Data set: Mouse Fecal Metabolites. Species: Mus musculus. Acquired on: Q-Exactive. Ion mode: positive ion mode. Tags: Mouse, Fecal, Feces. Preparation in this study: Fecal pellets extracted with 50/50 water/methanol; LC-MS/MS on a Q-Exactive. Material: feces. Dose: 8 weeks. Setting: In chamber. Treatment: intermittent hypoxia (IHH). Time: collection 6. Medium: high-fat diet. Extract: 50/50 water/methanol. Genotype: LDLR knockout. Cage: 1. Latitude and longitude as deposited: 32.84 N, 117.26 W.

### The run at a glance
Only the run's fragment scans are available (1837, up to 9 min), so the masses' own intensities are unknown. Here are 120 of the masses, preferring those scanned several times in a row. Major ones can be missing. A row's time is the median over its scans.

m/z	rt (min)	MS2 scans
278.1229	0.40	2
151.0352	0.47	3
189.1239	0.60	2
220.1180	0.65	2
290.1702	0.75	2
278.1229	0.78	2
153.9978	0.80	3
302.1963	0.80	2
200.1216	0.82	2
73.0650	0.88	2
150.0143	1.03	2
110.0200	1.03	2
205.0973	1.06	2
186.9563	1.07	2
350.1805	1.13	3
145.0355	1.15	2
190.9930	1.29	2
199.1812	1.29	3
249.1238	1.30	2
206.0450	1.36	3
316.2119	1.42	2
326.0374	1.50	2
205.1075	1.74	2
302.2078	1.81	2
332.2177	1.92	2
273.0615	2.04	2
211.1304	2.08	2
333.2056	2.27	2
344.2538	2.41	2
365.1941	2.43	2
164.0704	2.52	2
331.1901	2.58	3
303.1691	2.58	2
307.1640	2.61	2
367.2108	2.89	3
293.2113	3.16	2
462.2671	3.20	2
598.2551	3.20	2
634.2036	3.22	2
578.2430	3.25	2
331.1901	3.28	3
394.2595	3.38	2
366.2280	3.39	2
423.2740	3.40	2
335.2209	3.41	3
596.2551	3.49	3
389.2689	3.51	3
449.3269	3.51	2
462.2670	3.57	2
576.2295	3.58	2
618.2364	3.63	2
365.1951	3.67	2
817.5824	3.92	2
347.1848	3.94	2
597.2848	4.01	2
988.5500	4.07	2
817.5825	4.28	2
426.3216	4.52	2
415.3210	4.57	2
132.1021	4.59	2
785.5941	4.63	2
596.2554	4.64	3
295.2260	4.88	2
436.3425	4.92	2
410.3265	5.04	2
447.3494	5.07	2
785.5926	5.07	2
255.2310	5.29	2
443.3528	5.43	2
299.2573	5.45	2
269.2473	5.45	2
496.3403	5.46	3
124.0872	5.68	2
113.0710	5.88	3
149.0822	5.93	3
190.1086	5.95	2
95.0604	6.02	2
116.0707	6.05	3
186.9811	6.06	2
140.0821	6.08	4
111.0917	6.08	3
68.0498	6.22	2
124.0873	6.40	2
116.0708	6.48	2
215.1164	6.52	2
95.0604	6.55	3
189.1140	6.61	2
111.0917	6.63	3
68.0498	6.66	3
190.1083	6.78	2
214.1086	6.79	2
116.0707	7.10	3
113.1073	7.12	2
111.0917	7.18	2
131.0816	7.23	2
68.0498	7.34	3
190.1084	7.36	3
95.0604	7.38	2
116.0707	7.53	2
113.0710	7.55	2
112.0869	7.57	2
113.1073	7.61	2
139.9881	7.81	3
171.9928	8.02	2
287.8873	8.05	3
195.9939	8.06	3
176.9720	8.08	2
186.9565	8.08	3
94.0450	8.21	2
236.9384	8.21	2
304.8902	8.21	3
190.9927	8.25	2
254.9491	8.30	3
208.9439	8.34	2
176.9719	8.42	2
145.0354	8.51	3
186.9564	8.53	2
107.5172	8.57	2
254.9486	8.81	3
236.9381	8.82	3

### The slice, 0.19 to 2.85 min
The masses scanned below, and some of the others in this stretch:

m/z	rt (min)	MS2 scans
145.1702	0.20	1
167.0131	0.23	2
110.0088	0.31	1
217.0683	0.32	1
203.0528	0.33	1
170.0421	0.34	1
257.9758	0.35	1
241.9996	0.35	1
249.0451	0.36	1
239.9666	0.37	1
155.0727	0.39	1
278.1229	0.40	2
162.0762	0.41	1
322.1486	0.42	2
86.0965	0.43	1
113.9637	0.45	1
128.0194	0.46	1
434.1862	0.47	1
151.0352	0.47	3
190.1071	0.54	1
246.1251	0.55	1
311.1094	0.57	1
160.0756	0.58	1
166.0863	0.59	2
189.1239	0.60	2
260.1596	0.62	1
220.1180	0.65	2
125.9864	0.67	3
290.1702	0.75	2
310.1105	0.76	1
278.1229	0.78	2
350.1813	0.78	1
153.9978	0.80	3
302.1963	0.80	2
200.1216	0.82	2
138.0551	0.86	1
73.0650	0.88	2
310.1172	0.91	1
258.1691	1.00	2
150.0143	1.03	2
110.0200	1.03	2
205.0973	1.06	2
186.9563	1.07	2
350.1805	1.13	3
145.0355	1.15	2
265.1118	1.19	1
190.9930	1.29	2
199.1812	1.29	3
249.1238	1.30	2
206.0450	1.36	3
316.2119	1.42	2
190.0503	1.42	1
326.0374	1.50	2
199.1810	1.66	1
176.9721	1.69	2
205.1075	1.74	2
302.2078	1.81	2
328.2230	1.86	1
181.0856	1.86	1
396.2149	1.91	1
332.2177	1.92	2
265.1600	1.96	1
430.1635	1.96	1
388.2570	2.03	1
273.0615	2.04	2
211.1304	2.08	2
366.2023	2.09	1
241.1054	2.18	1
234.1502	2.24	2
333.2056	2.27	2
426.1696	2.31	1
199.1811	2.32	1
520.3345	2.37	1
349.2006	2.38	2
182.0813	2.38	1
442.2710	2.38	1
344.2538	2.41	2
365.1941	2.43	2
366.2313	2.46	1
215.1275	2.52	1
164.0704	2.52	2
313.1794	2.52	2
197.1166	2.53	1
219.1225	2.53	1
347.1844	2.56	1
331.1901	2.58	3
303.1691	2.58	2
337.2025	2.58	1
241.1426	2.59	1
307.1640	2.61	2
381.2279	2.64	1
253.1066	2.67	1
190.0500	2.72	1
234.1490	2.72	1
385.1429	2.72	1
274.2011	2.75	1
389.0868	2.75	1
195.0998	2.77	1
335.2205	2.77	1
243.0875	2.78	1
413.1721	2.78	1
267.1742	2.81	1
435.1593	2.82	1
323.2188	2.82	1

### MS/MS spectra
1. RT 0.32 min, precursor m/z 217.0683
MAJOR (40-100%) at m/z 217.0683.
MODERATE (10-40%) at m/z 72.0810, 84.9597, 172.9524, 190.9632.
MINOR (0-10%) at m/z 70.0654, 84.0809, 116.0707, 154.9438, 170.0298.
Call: Small ions: 70.0654 C4H8N+. Commonly read as 70.0654 (proline immonium), though other structures fit.

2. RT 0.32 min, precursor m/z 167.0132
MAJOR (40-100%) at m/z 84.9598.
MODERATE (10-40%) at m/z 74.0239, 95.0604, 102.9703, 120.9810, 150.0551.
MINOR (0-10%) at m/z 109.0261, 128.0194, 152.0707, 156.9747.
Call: Reads as calcium adduct ion (CaC5H7N2O2+). This scan alone may not settle the call. Confidence 0.84.

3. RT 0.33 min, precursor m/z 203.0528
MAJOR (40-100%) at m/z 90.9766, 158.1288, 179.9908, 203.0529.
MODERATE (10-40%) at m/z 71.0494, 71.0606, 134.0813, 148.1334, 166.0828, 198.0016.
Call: Small ions: 71.0606 C3H7N2+, 71.0494 C4H7O+.

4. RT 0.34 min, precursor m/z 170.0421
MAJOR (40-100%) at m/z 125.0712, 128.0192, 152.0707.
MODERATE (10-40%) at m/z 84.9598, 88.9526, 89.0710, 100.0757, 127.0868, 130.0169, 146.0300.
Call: Tentative composition C5H9NNaO4+. Some main peaks are unassigned, so the spectrum may be mixed.

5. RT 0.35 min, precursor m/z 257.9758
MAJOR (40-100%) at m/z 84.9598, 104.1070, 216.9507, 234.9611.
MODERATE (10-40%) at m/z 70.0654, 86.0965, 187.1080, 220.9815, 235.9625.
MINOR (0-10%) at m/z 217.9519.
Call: No confident match or formula.

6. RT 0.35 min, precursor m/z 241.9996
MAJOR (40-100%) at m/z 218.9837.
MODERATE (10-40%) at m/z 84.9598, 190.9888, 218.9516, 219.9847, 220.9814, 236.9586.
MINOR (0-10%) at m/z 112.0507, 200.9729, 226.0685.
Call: Reads as inorganic or metal-containing ion. Confidence 0.80.

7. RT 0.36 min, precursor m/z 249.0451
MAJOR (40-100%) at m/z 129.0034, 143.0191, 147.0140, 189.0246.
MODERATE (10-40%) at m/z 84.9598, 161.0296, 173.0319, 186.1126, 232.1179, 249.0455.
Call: Neutral losses: C2H4O2 to 189.0246.

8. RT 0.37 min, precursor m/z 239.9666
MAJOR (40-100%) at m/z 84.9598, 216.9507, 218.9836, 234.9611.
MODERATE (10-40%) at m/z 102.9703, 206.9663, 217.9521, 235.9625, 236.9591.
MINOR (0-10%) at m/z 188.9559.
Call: Reads as inorganic or metal-containing ion. Confidence 0.80.

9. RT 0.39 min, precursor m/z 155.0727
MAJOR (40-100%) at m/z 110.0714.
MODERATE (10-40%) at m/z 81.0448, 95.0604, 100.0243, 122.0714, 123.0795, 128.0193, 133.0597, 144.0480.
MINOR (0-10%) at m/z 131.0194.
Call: Unknown.

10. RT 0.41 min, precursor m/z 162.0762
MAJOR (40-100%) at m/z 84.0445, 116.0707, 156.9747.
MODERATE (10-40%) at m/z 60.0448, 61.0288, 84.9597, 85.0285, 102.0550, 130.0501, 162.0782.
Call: Ion C6H12NO4+, likely [M+H]+ of C6H11NO4; structure open. Confidence 0.95.
Ranked candidates for C6H11NO4 [M+H]+:
Glutamic acid gamma methyl ester, COC(=O)CCC(N)C(=O)O: 11%
Aminoadipate, NC(CCCC(=O)O)C(=O)O: 6%
other: 83%
Assigned peaks:
60.0448 C2H6NO+
61.0288 C2H5O2+
84.0445 C4H6NO+
85.0285 C4H5O2+
102.0550 C4H8NO2+
116.0707 C5H10NO2+
130.0501 C5H8NO3+

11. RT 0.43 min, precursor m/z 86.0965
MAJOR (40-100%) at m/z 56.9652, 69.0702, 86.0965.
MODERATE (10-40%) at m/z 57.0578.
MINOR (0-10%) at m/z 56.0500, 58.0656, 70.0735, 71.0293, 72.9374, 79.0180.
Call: The ion is C5H12N+.

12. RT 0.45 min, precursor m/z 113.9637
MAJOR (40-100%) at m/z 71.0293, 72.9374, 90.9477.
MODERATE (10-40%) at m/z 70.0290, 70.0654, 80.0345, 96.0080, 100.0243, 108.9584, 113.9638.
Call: Reads as iron adduct ion (FeC2H4NO+). Confidence 0.97.

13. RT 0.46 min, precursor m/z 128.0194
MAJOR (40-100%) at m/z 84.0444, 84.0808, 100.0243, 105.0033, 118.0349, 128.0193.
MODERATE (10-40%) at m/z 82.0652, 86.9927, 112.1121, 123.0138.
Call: Reads as magnesium adduct ion (MgC3H6NO3+). Confidence 0.86.

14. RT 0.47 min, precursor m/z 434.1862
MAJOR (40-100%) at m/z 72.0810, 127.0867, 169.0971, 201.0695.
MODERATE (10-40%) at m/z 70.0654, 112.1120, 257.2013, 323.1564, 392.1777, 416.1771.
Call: Ion C17H32N5O4S2+, likely [M+H]+ of C17H31N5O4S2; structure open. Confidence 0.86. Likely class: Carboxylic acids and derivatives.
Assigned peaks:
70.0654 C4H8N+
72.0810 C4H10N+
112.1120 C7H14N+
127.0867 C6H11N2O+
169.0971 C8H13N2O2+
323.1564 C12H27N4O2S2+
392.1777 C15H30N5O3S2+
416.1771 C17H30N5O3S2+

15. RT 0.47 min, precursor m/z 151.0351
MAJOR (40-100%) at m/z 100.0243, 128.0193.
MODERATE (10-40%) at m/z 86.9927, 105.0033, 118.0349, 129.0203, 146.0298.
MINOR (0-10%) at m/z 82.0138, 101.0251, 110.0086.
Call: Reads as magnesium adduct ion (MgC5H7N2O2+). Confidence 0.79.

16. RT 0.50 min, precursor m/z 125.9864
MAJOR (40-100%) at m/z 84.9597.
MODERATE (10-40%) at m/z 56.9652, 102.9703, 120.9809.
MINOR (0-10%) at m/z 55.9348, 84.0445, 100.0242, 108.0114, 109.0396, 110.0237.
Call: Reads as calcium adduct ion (CaC3H4NO2+). Confidence 0.65.

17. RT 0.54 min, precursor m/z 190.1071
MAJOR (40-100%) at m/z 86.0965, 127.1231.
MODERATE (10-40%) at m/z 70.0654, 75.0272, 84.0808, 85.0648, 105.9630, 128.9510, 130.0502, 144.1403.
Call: The ion is C8H16NO4+. Confidence 0.99. Likely class: Carboxylic acids and derivatives.
Assigned peaks:
70.0654 C4H8N+
84.0808 C5H10N+
85.0648 C5H9O+
86.0965 C5H12N+
130.0502 C5H8NO3+

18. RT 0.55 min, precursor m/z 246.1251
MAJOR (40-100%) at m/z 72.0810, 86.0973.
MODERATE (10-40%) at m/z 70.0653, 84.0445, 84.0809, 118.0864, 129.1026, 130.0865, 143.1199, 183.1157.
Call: Small ions: 130.0865 C6H12NO2+, 118.0864 C5H12NO2+, 86.0973 C5H12N+, 84.0809 C5H10N+, 84.0445 C4H6NO+, 72.0810 C4H10N+, 70.0653 C4H8N+. Commonly read as 86.0973 (leucine or isoleucine immonium), 84.0809 (lysine or pipecolate immonium), 84.0445 (glutamate or glutamine fragment), though other structures fit.

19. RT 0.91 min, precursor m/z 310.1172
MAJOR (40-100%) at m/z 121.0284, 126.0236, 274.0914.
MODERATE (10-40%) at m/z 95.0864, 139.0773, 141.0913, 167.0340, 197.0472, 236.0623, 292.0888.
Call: Small ions: 141.0913 C8H13O2+, 95.0864 C7H11+.

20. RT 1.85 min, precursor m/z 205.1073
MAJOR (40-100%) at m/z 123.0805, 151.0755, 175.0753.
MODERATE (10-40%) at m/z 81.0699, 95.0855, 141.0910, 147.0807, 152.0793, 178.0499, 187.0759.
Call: Ion C9H17O5+, likely [M+H]+ of C9H16O5; structure open. Confidence 0.97.
Ranked candidates for C9H16O5 [M+H]+:
4-hydroxynonanedioic acid, O=C(O)CCCCC(O)CCC(=O)O: 14%
3-hydroxynonanedioic acid, O=C(O)CCCCCC(O)CC(=O)O (in silico): 3%
other: 83%
Assigned peaks:
81.0699 C6H9+
95.0855 C7H11+
123.0805 C8H11O+
141.0910 C8H13O2+
151.0755 C9H11O2+

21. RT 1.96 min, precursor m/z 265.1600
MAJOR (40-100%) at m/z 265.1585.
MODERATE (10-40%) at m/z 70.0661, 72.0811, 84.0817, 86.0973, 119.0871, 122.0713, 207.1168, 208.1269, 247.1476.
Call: Small ions: 86.0973 C5H12N+, 84.0817 C5H10N+, 72.0811 C4H10N+, 70.0661 C4H8N+. Commonly read as 86.0973 (leucine or isoleucine immonium), 84.0817 (lysine or pipecolate immonium), 70.0661 (proline immonium), though other structures fit.

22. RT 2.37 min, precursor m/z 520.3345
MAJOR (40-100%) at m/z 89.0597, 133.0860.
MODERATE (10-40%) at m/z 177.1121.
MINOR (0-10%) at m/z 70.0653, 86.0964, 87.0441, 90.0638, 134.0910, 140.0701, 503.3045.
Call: The ion is C22H50NO12+. Confidence 0.98. Likely class: Organooxygen compounds.
Assigned peaks:
87.0441 C4H7O2+
89.0597 C4H9O2+
133.0860 C6H13O3+
177.1121 C8H17O4+
503.3045 C22H47O12+

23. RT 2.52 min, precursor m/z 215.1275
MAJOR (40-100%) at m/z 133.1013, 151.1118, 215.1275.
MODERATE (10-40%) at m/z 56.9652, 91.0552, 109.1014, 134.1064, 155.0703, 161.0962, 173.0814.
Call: The ion is C11H19O4+. Confidence 1.00.
Assigned peaks:
91.0552 C7H7+
109.1014 C8H13+
133.1013 C10H13+
151.1118 C10H15O+
155.0703 C8H11O3+
161.0962 C11H13O+
173.0814 C8H13O4+
215.1275 C11H19O4+ precursor

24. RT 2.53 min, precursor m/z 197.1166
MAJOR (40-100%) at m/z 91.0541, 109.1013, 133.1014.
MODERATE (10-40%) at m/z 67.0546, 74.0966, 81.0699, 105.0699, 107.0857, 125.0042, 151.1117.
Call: The ion is C11H17O3+. Confidence 0.99.
Assigned peaks:
67.0546 C5H7+
81.0699 C6H9+
91.0541 C7H7+
105.0699 C8H9+
107.0857 C8H11+
109.1013 C8H13+
133.1014 C10H13+
151.1117 C10H15O+

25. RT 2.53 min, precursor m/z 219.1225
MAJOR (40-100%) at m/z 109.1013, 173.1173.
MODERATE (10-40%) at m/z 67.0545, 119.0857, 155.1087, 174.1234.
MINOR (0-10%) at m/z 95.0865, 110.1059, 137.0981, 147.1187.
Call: Ion C10H19O5+, likely [M+H]+ of C10H18O5; structure open. Confidence 0.98.
Ranked candidates for C10H18O5 [M+H]+:
2-Hydroxydecanedioic acid, O=C(O)CCCCCCCC(O)C(=O)O: 44%
other: 56%
Assigned peaks:
67.0545 C5H7+
95.0865 C7H11+
109.1013 C8H13+
119.0857 C9H11+
173.1173 C9H17O3+

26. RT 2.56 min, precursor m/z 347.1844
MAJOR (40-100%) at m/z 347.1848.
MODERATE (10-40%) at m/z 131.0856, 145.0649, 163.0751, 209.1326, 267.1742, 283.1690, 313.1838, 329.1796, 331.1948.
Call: The ion is C20H27O5+. Confidence 0.96.
Assigned peaks:
131.0856 C10H11+
145.0649 C10H9O+
163.0751 C10H11O2+
209.1326 C16H17+
267.1742 C19H23O+
283.1690 C19H23O2+
347.1848 C20H27O5+ precursor

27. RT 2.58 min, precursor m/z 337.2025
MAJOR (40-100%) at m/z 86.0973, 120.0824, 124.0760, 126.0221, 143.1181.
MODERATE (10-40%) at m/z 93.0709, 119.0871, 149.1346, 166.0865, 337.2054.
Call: Small ions: 143.1181 C7H15N2O+, 124.0760 C7H10NO+, 93.0709 C7H9+, 86.0973 C5H12N+. Commonly read as 86.0973 (leucine or isoleucine immonium), though other structures fit.

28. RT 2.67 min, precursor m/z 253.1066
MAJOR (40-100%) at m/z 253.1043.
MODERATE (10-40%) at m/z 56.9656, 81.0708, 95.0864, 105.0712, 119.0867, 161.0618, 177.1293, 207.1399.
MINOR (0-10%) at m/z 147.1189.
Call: Small ions: 95.0864 C7H11+, 81.0708 C6H9+.

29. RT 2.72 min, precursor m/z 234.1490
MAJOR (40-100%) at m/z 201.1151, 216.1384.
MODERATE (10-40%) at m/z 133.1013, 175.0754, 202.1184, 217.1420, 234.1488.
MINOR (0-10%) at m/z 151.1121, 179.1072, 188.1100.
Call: The ion is C14H20NO2+. Confidence 0.92.
Assigned peaks:
133.1013 C10H13+
151.1121 C10H15O+
175.0754 C11H11O2+
179.1072 C11H15O2+
201.1151 C13H15NO+•
216.1384 C14H18NO+
234.1488 C14H20NO2+ precursor

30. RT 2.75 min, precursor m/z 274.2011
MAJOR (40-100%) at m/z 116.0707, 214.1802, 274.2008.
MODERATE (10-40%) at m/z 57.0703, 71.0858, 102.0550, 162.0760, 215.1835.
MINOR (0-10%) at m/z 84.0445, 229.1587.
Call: Ion C14H28NO4+, likely [M+H]+ of C14H27NO4; structure open. Confidence 0.89. Likely class: Carboxylic acids and derivatives.
Assigned peaks:
57.0703 C4H9+
71.0858 C5H11+
84.0445 C4H6NO+
102.0550 C4H8NO2+
116.0707 C5H10NO2+
162.0760 C6H12NO4+
214.1802 C12H24NO2+
274.2008 C14H28NO4+ precursor

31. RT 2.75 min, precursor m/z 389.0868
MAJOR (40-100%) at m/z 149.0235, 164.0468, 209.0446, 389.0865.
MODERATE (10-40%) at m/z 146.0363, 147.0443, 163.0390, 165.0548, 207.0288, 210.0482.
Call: The ion is C19H17O9+. Confidence 0.99. Likely class: Coumarinolignans.
Assigned peaks:
146.0363 C9H6O2+•
147.0443 C9H7O2+
149.0235 C8H5O3+
163.0390 C9H7O3+
164.0468 C9H8O3+•
165.0548 C9H9O3+
207.0288 C10H7O5+
209.0446 C10H9O5+
389.0865 C19H17O9+ precursor

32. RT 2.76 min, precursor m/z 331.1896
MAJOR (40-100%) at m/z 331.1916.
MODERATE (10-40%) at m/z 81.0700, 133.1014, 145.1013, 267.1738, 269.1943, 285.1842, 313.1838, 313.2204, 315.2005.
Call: The ion is C20H27O4+. Confidence 1.00.
Assigned peaks:
81.0700 C6H9+
133.1014 C10H13+
145.1013 C11H13+
267.1738 C19H23O+
285.1842 C19H25O2+
331.1916 C20H27O4+ precursor

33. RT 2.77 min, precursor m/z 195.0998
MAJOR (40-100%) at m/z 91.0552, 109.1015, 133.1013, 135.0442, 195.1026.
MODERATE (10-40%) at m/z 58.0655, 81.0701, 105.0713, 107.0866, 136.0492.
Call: The ion is C11H15O3+. Confidence 0.92.
Assigned peaks:
81.0701 C6H9+
91.0552 C7H7+
109.1015 C8H13+
133.1013 C10H13+
135.0442 C8H7O2+
195.1026 C11H15O3+ precursor

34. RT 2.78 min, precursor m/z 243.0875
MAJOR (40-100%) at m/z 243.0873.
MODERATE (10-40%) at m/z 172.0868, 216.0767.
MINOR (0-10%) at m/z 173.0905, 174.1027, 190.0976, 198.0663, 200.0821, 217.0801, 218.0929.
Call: [M+H]+, C12H10N4O2, Cc1cc2nc3c(=O)[nH]c(=O)[nH]c3nc2cc1C, lumichrome [level 2]. (Pteridines and derivatives).
Assigned peaks:
172.0868 C10H10N3+
198.0663 C11H8N3O+
200.0821 C11H10N3O+
216.0767 C11H10N3O2+
243.0873 C12H11N4O2+ precursor

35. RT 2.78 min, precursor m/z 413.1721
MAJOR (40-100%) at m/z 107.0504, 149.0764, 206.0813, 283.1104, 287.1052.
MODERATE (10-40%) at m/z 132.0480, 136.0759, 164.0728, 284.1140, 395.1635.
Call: Ion C19H29N2O6S+, likely [M+H]+ of C19H28N2O6S; structure open. Confidence 0.93.
Ranked candidates for C19H28N2O6S [M+H]+:
CC(C)(CO)C(O)C(=O)NCCC(=O)NCCSC(=O)Cc1ccc(O)cc1 (in silico): 17%
other: 83%
Assigned peaks:
132.0480 C5H10NOS+
136.0759 C8H10NO+
206.0813 C11H12NO3+
283.1104 C13H19N2O3S+
287.1052 C12H19N2O4S+
395.1635 C19H27N2O5S+

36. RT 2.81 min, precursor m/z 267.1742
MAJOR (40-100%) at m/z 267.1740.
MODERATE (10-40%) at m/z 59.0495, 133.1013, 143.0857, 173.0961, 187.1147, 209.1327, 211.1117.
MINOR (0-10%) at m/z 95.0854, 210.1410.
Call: The ion is C19H23O+. Confidence 0.99.
Assigned peaks:
59.0495 C3H7O+
95.0854 C7H11+
133.1013 C10H13+
143.0857 C11H11+
173.0961 C12H13O+
209.1327 C16H17+
210.1410 C16H18+•
211.1117 C15H15O+
267.1740 C19H23O+ precursor

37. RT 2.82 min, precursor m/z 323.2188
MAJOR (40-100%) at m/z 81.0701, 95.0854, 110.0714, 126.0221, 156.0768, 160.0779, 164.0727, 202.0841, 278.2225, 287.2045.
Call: Small ions: 156.0768 C6H10N3O2+, 95.0854 C7H11+, 81.0701 C6H9+.

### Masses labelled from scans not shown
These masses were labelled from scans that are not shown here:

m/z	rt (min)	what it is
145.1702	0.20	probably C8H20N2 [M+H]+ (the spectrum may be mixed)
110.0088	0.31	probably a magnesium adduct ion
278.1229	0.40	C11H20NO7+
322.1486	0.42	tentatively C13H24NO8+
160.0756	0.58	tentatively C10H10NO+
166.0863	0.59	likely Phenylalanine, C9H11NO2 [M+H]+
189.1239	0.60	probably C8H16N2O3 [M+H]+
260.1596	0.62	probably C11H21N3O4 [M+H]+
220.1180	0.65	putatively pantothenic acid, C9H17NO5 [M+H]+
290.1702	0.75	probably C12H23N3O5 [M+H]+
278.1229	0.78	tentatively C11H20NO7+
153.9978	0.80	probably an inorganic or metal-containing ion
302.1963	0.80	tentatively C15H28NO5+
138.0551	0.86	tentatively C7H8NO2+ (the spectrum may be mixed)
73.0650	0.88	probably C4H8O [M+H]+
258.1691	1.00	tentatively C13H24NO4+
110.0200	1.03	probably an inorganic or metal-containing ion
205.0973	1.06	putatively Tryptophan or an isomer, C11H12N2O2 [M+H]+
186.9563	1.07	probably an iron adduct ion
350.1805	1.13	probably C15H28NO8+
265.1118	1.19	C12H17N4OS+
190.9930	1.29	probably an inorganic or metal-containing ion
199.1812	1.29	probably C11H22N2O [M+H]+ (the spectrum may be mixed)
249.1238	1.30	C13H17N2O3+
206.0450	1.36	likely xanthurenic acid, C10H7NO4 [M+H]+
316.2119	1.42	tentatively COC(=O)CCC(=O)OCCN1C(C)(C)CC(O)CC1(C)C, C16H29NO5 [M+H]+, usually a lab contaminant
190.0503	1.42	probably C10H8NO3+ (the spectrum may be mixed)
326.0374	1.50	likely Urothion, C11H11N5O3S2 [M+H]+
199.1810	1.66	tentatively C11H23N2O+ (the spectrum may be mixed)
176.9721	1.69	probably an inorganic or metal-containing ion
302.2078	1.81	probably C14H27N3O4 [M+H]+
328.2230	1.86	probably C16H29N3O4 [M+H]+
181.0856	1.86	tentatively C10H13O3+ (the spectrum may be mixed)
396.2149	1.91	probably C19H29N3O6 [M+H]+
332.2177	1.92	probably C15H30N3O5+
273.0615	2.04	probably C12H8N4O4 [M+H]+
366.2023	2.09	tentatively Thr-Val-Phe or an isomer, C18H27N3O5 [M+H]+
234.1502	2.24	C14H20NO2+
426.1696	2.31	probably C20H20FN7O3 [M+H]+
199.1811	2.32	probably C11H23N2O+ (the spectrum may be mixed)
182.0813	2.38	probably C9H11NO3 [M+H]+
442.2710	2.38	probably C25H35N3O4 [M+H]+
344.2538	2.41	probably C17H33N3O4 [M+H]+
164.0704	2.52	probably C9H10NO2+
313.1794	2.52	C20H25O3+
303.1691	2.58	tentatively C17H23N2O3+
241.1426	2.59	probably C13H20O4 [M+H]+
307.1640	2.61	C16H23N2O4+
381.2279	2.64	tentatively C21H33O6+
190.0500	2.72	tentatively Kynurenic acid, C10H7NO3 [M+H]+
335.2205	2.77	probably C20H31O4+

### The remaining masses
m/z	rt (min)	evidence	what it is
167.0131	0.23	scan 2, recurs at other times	probably a calcium adduct ion (perhaps background, or a peak's tail)
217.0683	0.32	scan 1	unknown
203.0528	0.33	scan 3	unknown
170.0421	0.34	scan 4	tentatively C5H9NNaO4+ (the spectrum may be mixed)
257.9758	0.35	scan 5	unknown
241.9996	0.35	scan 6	probably an inorganic or metal-containing ion
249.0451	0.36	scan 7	unknown
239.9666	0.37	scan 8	probably an inorganic or metal-containing ion
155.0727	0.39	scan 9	unknown
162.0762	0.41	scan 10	probably C6H11NO4 [M+H]+
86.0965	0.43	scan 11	probably C5H12N+
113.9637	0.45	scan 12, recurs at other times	probably an iron adduct ion (perhaps background, or a peak's tail)
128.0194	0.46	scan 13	probably a magnesium adduct ion
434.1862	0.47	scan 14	probably C17H31N5O4S2 [M+H]+
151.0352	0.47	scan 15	probably a magnesium adduct ion
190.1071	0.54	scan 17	C8H16NO4+
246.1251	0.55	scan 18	unknown
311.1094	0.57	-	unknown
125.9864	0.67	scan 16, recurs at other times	probably a calcium adduct ion (perhaps background, or a peak's tail)
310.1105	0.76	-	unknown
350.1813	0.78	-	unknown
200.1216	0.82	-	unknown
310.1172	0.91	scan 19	unknown
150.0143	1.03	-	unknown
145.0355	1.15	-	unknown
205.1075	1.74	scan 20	probably C9H16O5 [M+H]+
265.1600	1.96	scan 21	unknown
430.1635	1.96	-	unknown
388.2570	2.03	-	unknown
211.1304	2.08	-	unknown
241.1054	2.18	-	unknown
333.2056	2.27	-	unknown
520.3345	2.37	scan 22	C22H50NO12+
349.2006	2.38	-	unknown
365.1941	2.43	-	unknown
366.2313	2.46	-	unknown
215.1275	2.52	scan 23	C11H19O4+
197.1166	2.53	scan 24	C11H17O3+
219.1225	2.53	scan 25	probably C10H18O5 [M+H]+
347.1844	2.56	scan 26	C20H27O5+
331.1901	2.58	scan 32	C20H27O4+
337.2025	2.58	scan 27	unknown
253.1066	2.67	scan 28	unknown
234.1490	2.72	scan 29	C14H20NO2+
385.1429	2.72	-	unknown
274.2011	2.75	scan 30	probably C14H27NO4 [M+H]+
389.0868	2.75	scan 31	C19H17O9+
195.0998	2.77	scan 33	C11H15O3+
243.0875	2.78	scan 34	putatively lumichrome, C12H10N4O2 [M+H]+
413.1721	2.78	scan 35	probably C19H28N2O6S [M+H]+
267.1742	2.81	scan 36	C19H23O+
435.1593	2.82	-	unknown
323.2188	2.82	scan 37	unknown